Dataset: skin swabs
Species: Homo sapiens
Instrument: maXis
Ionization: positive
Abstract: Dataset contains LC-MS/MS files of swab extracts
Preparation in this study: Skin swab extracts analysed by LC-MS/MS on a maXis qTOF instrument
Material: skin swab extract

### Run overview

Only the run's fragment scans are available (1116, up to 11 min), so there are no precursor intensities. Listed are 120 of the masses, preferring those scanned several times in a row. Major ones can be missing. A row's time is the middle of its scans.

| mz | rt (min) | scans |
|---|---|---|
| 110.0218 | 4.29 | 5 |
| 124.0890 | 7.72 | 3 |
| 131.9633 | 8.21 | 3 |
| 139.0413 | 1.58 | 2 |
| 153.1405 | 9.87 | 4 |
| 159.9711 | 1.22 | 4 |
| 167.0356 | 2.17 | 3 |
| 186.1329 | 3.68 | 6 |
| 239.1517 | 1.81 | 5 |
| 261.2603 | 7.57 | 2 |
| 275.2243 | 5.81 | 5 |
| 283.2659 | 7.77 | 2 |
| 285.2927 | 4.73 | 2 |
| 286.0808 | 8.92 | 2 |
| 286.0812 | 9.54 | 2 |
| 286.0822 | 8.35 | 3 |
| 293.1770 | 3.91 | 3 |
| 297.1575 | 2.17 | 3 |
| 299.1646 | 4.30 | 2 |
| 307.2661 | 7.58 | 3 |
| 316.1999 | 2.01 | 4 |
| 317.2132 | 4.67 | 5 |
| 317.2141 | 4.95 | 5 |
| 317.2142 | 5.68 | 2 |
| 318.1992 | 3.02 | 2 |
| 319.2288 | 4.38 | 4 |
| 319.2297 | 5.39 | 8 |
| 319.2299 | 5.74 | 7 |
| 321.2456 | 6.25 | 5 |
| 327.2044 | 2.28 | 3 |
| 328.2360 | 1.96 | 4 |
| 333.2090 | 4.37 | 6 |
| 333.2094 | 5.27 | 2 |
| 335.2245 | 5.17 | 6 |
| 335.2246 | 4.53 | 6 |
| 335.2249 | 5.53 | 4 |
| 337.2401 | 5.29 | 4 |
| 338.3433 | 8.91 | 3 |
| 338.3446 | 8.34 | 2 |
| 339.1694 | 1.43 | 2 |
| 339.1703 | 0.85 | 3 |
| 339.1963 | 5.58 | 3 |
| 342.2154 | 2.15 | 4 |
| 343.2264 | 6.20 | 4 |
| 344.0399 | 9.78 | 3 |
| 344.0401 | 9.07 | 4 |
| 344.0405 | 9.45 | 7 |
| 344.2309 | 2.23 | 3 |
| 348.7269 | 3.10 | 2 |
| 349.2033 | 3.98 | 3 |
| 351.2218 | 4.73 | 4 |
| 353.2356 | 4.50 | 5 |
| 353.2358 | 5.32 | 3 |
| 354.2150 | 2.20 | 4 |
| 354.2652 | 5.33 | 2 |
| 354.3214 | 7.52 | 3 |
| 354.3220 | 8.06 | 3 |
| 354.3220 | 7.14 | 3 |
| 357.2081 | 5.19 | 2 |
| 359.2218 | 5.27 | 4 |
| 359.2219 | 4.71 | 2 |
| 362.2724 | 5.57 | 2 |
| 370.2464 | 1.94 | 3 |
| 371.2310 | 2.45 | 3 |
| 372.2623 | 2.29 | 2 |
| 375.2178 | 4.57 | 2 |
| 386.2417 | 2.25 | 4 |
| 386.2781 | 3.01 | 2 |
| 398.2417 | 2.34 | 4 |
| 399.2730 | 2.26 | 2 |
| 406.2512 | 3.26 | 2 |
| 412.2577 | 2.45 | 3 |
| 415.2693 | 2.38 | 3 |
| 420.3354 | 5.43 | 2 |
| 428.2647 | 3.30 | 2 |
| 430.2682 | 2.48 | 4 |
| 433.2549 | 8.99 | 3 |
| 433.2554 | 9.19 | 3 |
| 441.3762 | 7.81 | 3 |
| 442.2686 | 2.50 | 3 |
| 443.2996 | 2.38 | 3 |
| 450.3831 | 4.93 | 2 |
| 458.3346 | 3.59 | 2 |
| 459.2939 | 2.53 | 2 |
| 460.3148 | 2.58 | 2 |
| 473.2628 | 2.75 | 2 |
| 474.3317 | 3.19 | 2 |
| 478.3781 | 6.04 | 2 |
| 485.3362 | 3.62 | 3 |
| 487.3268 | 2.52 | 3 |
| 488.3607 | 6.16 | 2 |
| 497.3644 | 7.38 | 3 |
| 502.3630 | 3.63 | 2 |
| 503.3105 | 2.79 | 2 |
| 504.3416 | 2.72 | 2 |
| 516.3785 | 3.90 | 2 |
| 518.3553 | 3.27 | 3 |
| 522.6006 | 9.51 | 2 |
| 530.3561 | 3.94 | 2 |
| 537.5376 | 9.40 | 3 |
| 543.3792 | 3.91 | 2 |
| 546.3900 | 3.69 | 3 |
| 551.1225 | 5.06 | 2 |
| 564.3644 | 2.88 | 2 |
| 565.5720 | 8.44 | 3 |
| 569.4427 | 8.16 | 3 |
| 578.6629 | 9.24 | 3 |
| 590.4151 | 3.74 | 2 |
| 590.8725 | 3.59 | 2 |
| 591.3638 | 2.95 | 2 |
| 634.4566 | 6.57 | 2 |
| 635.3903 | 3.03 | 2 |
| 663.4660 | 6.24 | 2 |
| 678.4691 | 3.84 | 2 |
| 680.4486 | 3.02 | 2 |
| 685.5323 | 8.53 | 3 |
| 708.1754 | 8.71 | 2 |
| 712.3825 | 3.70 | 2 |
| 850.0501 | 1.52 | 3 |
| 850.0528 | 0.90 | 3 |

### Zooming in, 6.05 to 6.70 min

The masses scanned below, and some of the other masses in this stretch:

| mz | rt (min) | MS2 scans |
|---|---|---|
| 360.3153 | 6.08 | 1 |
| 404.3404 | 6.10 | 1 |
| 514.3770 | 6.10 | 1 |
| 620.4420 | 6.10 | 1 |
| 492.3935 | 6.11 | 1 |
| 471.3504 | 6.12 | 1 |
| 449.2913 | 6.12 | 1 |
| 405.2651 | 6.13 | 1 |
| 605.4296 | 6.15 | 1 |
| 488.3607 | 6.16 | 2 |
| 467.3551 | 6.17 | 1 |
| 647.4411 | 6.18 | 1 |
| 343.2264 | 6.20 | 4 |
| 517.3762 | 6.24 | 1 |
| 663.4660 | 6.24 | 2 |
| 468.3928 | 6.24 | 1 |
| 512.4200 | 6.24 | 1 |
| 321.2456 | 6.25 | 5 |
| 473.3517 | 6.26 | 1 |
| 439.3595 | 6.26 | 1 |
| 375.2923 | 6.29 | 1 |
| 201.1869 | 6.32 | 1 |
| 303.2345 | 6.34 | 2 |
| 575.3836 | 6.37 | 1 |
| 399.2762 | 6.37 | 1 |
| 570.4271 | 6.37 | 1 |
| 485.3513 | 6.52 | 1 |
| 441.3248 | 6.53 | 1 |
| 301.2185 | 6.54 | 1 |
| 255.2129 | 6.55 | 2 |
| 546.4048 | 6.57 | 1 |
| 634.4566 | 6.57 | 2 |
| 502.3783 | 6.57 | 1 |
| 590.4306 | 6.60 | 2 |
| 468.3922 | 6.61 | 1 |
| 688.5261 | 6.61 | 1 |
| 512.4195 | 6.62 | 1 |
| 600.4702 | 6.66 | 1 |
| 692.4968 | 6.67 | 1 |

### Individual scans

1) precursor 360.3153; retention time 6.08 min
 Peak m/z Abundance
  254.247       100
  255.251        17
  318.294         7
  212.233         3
Ion C20H42NO4+, likely [M+H]+ of C20H41NO4; structure open. Estimated probability 0.98.
Peaks:
  254.247: C16H32NO+
Candidates for C20H41NO4 [M+H]+, with the chance of each:
  CCCCCCCCCCCCN(CCOCCOCCO)C(C)=O (in silico) 0.14
  something else 0.86

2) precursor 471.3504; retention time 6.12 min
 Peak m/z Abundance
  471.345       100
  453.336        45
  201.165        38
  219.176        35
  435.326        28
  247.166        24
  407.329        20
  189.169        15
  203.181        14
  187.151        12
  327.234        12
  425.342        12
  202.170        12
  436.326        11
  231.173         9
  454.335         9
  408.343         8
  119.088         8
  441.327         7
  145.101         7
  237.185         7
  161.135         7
The ion is C30H47O4+. A better scan would help confirm this. Estimated probability 0.97.
Peaks:
  145.101: C11H13+
  201.165: C15H21+
  203.181: C15H23+
  219.176: C15H23O+
  231.173: C16H23O+
  237.185: C15H25O2+
  327.234: C22H31O2+
  407.329: C29H43O+
  425.342: C29H45O2+
  435.326: C30H43O2+
  453.336: C30H45O3+
  471.345: C30H47O4+ precursor

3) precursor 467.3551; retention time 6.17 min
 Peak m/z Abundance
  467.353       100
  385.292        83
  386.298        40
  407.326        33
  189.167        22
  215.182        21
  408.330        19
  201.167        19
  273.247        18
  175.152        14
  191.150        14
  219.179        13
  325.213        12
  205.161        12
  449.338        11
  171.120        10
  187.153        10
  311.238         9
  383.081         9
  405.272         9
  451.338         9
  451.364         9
Best ion formula, uncertain: C31H47O3+. A better scan would help confirm this.

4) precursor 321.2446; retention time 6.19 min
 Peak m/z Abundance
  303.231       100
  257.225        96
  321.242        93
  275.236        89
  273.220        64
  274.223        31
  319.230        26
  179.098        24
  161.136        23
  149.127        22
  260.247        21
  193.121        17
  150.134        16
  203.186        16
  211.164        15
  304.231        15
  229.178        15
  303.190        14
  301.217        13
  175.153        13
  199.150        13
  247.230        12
The ion is C20H33O3+. Estimated probability 0.90.
Peaks:
  193.121: C12H17O2+
  229.178: C13H25O3+
  257.225: C19H29+
  273.220: C19H29O+
  275.236: C19H31O+
  303.231: C20H31O2+
  321.242: C20H33O3+ precursor

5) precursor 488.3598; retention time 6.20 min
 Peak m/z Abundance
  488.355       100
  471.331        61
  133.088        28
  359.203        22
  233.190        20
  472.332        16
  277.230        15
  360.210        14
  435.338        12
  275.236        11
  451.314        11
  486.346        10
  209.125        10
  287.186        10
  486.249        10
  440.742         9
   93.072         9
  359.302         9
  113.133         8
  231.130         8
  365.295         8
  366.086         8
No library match. No formula scored well. Mass differences fit NH3 to 471.331. Fragments with one fitting formula: 113.133 C8H17+.

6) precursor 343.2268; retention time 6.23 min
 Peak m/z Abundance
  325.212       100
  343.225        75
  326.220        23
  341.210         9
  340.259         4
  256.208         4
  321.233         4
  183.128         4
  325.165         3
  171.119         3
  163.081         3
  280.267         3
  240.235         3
The ion is C20H32NaO3+. This ion alone may not settle the call. Estimated probability 0.91.
Peaks:
  325.212: C20H30NaO2+
  343.225: C20H32NaO3+ precursor

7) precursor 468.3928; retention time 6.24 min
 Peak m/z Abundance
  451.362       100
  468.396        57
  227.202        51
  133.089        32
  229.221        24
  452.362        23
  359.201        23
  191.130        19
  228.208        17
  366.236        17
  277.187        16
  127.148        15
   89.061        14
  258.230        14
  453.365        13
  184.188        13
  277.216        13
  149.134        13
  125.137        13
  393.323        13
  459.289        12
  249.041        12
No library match. No formula scored well. Fragments with one fitting formula: 127.148 C9H19+, 89.061 C4H9O2+.

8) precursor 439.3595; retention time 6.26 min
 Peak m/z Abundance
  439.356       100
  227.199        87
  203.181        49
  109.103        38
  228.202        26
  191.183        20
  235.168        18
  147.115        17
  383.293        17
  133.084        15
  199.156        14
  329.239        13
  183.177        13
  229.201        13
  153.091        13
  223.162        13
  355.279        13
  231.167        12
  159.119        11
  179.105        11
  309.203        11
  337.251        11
The ion is C30H47O2+. A better scan would help confirm this. Estimated probability 0.93.
Peaks:
  109.103: C8H13+
  147.115: C11H15+
  153.091: C9H13O2+
  179.105: C11H15O2+
  203.181: C15H23+
  227.199: C14H27O2+
  235.168: C15H23O2+
  337.251: C24H33O+
  383.293: C26H39O2+
  439.356: C30H47O2+ precursor

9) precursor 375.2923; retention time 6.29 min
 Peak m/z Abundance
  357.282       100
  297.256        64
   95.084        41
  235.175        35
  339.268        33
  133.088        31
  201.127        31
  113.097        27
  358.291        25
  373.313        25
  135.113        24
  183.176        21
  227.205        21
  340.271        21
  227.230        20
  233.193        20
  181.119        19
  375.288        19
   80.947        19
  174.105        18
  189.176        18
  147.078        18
Best ion formula, uncertain: C24H39O3+. Much of the strong signal is not assigned to this ion.

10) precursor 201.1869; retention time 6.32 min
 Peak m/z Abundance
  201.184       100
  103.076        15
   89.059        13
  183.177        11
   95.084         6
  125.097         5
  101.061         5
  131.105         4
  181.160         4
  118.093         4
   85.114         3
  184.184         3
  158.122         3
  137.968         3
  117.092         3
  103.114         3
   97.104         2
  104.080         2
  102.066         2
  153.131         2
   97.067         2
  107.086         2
Tentatively Dodecanoic acid, CCCCCCCCCCCC(=O)O or a related isomer (C12H24O2, [M+H]+). Estimated probability 0.68. Likely class: Fatty Acyls. A better scan would help confirm this.
Peaks:
  95.084: C7H11+
  101.061: C5H9O2+
  103.076: C5H11O2+
  107.086: C8H11+
  117.092: C6H13O2+
  131.105: C7H15O2+
  201.184: C12H25O2+ precursor

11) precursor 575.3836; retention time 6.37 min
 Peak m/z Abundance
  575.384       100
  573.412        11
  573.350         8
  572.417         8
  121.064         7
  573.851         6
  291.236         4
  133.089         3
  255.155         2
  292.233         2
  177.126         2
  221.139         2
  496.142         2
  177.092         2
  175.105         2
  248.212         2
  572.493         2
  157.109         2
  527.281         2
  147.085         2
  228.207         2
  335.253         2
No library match. No formula scored well.

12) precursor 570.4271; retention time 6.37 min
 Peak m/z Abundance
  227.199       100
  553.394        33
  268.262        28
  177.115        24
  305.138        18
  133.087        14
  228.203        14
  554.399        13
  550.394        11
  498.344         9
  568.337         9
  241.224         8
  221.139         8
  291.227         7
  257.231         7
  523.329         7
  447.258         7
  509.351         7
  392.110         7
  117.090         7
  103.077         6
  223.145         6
Best ion formula, uncertain: C28H60NO10+. A better scan would help confirm this. Estimated probability 0.71.
Peaks:
  103.077: C5H11O2+
  117.090: C6H13O2+
  133.087: C6H13O3+
  221.139: C10H21O5+
  227.199: C14H27O2+
  268.262: C17H34NO+
  553.394: C28H57O10+

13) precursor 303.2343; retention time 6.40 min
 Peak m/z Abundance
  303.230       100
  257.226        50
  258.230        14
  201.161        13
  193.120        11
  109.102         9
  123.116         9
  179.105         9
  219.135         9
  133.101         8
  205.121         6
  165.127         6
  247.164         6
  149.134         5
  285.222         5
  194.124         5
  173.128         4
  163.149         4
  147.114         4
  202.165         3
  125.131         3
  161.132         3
The ion is C20H31O2+. Estimated probability 0.98.
Peaks:
  109.102: C8H13+
  123.116: C9H15+
  125.131: C9H17+
  133.101: C10H13+
  149.134: C11H17+
  161.132: C12H17+
  163.149: C12H19+
  165.127: C11H17O+
  179.105: C11H15O2+
  193.120: C12H17O2+
  205.121: C13H17O2+
  219.135: C14H19O2+
  257.226: C19H29+
  285.222: C20H29O+
  303.230: C20H31O2+ precursor

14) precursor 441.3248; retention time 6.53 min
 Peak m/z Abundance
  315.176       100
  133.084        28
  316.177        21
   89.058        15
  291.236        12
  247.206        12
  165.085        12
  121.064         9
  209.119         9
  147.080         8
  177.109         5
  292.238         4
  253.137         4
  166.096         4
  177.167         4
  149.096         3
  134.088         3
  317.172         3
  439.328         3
The ion is C25H45O6+. A better scan would help confirm this. Much of the strong signal is not assigned to this ion.

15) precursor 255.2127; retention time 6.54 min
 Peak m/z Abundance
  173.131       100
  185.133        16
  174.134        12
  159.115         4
The ion is C19H27+. May be an in-source fragment. Estimated probability 1.00.
Peaks:
  173.131: C13H17+
  185.133: C14H17+

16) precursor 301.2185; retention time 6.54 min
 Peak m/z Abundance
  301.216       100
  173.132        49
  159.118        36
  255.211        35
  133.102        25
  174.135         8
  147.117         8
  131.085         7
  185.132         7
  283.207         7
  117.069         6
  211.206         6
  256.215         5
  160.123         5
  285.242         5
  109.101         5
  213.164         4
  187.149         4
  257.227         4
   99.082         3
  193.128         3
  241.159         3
The ion is C20H29O2+. Estimated probability 1.00. Likely class: Prenol lipids.
Peaks:
  109.101: C8H13+
  117.069: C9H9+
  131.085: C10H11+
  133.102: C10H13+
  147.117: C11H15+
  159.118: C12H15+
  173.132: C13H17+
  185.132: C14H17+
  187.149: C14H19+
  213.164: C16H21+
  241.159: C17H21O+
  255.211: C19H27+
  257.227: C19H29+
  283.207: C20H27O+
  301.216: C20H29O2+ precursor

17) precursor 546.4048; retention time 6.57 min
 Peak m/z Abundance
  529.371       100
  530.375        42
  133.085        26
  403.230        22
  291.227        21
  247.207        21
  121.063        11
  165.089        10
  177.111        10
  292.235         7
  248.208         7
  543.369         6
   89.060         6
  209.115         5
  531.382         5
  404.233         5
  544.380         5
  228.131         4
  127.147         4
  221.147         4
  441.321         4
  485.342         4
Ion C29H56NO8+, likely [M+NH4]+ of C29H52O8; structure open. Estimated probability 0.85.
Peaks:
  121.063: C8H9O+
  127.147: C9H19+
  209.115: C12H17O3+
  247.207: C17H27O+
  403.230: C20H35O8+
  529.371: C29H53O8+
Candidates for C29H52O8 [M+NH4]+, with the chance of each:
  CCCCCCC(C)(C)c1ccc(OCCOCCOCCOCCOCCOCCOCCO)cc1 0.21
  CCCCCCCCCc1ccc(OCCOCCOCCOCCOCCOCCOCCO)cc1 0.12
  something else 0.67

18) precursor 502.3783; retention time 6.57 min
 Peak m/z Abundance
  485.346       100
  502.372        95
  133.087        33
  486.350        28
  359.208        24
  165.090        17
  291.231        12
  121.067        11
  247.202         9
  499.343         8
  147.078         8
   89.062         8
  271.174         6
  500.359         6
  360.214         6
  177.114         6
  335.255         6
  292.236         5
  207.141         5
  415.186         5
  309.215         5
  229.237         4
Ion C27H52NO7+, likely [M+NH4]+ of C27H48O7; structure open. Estimated probability 0.81.
Peaks:
  165.090: C10H13O2+
  359.208: C18H31O7+
  485.346: C27H49O7+
  502.372: C27H52NO7+ precursor
Candidates for C27H48O7 [M+NH4]+, with the chance of each:
  CCCCCCC(C)(C)c1ccc(OCCOCCOCCOCCOCCOCCO)cc1 0.50
  something else 0.50

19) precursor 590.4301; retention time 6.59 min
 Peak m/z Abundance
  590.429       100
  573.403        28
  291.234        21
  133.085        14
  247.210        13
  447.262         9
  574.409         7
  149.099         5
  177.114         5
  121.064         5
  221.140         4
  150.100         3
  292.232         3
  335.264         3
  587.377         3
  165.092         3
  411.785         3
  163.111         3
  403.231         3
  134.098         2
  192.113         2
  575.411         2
Ion C31H60NO9+, likely [M+NH4]+ of C31H56O9; structure open. A better scan would help confirm this. Estimated probability 0.72.
Peaks:
  121.064: C8H9O+
  163.111: C11H15O+
  165.092: C10H13O2+
  291.234: C19H31O2+
  403.231: C20H35O8+
  447.262: C22H39O9+
  573.403: C31H57O9+
  590.429: C31H60NO9+ precursor
Candidates for C31H56O9 [M+NH4]+, with the chance of each:
  CCCCCCC(C)(C)c1ccc(OCCOCCOCCOCCOCCOCCOCCOCCO)cc1 0.13
  CCCCCCCCCc1ccc(OCCOCCOCCOCCOCCOCCOCCOCCO)cc1 0.13
  something else 0.74

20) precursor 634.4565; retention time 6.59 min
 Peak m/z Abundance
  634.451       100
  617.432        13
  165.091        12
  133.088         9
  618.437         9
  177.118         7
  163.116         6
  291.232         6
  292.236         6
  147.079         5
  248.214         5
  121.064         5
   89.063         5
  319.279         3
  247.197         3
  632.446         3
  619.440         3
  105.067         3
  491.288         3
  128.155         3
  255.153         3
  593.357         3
Best ion formula, uncertain: C33H64NO10+. A better scan would help confirm this. Estimated probability 0.86.
Peaks:
  121.064: C8H9O+
  147.079: C10H11O+
  165.091: C10H13O2+
  291.232: C19H31O2+
  491.288: C24H43O10+
  617.432: C33H61O10+

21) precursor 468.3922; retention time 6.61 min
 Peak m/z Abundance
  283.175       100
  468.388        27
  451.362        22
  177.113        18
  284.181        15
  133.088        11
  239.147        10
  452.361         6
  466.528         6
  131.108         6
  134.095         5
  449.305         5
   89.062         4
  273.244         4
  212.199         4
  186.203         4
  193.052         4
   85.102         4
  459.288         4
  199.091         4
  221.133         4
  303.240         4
Ion C24H54NO7+, likely [M+NH4]+ of C24H50O7; structure open. Estimated probability 0.91. Likely class: Organooxygen compounds.
Peaks:
  131.108: C7H15O2+
  212.199: C13H26NO+
  239.147: C10H23O6+
  283.175: C12H27O7+
  451.362: C24H51O7+
  452.361: C23H50NO7+
  468.388: C24H54NO7+ precursor
Candidates for C24H50O7 [M+NH4]+, with the chance of each:
  Hexaethylene glycol monododecyl ether, CCCCCCCCCCCCOCCOCCOCCOCCOCCOCCO 0.45
  CCCCCCCCCCC(C)OCCOCCOCCOCCOCCOCCO (in silico) 0.04
  CCCCCCCC(CCCC)OCCOCCOCCOCCOCCOCCO 0.03
  something else 0.48

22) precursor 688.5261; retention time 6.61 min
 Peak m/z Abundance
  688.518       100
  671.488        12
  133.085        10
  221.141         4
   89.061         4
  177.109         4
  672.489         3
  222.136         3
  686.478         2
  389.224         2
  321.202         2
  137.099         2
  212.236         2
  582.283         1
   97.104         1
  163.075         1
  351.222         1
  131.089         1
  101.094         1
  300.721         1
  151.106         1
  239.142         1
Best ion formula, uncertain: C34H74NO12+. Estimated probability 0.89. Likely class: Organooxygen compounds. A better scan would help confirm this.
Peaks:
  89.061: C4H9O2+
  133.085: C6H13O3+
  163.075: C10H11O2+
  212.236: C14H30N+
  222.136: C9H20NO5+
  239.142: C17H19O+
  321.202: C19H29O4+
  671.488: C34H71O12+
  672.489: C33H70NO12+
  688.518: C34H74NO12+ precursor

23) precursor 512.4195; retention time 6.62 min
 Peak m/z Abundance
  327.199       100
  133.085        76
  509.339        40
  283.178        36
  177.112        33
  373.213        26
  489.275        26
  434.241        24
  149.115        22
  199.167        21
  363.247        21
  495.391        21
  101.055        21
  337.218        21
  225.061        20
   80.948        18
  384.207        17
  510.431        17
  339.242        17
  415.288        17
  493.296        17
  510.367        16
Best ion formula, uncertain: C26H58NO8+. A better scan would help confirm this.

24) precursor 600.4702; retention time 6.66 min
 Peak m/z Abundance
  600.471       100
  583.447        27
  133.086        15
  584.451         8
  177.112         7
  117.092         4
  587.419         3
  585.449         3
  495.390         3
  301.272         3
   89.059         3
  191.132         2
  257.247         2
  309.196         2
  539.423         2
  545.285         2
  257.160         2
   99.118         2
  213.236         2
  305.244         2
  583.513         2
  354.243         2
Tentatively Polidocanol, CCCCCCCCCCCCOCCOCCOCCOCCOCCOCCOCCOCCOCCO or a related isomer (C30H62O10, [M+NH4]+). Estimated probability 0.61.
Peaks:
  89.059: C4H9O2+
  99.118: C7H15+
  117.092: C6H13O2+
  133.086: C6H13O3+
  177.112: C8H17O4+
  257.247: C16H33O2+
  301.272: C18H37O3+
  305.244: C20H33O2+
  495.390: C26H55O8+
  583.447: C30H63O10+
  600.471: C30H66NO10+ precursor

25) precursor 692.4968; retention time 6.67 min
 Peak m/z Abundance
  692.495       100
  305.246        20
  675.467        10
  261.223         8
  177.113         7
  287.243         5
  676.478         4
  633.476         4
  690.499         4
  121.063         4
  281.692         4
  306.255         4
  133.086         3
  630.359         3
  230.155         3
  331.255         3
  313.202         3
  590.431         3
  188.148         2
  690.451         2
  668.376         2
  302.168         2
Best ion formula, uncertain: C36H70NO11+. Estimated probability 0.58.
Peaks:
  121.063: C8H9O+
  133.086: C6H13O3+
  177.113: C8H17O4+
  230.155: C15H20NO+
  261.223: C18H29O+
  305.246: C20H33O2+
  313.202: C17H29O5+
  590.431: C31H60NO9+
  675.467: C36H67O11+
  692.495: C36H70NO11+ precursor

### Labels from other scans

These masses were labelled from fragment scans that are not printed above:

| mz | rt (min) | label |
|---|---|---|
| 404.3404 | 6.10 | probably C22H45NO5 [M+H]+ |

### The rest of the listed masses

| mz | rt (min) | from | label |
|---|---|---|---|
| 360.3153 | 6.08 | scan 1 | probably C20H41NO4 [M+H]+ |
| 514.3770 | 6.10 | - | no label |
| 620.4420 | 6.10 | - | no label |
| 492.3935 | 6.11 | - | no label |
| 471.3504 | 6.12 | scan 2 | probably C30H47O4+ |
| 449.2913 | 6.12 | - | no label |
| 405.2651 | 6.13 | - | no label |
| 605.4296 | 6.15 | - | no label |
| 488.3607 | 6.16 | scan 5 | no label |
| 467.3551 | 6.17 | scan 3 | tentatively C31H47O3+ |
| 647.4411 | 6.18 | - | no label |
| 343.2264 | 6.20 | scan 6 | probably C20H32NaO3+ |
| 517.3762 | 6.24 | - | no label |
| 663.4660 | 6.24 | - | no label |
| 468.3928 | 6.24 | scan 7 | no label |
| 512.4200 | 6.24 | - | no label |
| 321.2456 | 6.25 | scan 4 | C20H33O3+ |
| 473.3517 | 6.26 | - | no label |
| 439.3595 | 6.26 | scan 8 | probably C30H47O2+ |
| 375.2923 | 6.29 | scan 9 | tentatively C24H39O3+ (the spectrum may be mixed) |
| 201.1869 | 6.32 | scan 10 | tentatively Dodecanoic acid or an isomer, C12H24O2 [M+H]+ |
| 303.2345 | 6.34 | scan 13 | C20H31O2+ |
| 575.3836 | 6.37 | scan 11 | no label |
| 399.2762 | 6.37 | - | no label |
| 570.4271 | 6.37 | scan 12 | tentatively C28H60NO10+ |
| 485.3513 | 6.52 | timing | probably [M+H]+ of the molecule that gives 502.3783 (C27H48O7) |
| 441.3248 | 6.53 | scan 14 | probably C25H45O6+ (the spectrum may be mixed) |
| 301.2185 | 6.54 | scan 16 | C20H29O2+ |
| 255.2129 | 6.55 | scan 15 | C19H27+ |
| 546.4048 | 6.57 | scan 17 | probably C29H52O8 [M+NH4]+ |
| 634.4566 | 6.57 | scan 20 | tentatively C33H64NO10+ |
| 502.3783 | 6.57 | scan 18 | probably C27H48O7 [M+NH4]+ |
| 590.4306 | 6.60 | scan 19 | probably C31H56O9 [M+NH4]+ |
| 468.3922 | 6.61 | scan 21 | probably C24H50O7 [M+NH4]+ |
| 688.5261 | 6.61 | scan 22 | tentatively C34H74NO12+ |
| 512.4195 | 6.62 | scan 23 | tentatively C26H58NO8+ |
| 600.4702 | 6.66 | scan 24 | tentatively Polidocanol or an isomer, C30H62O10 [M+NH4]+, usually a lab contaminant |
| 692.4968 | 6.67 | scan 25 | tentatively C36H70NO11+ |

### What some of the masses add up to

- At 6.57 min, 2 masses probably come from one molecule, C27H48O7: 502.3783 [M+NH4]+ and 485.3513 [M+H]+.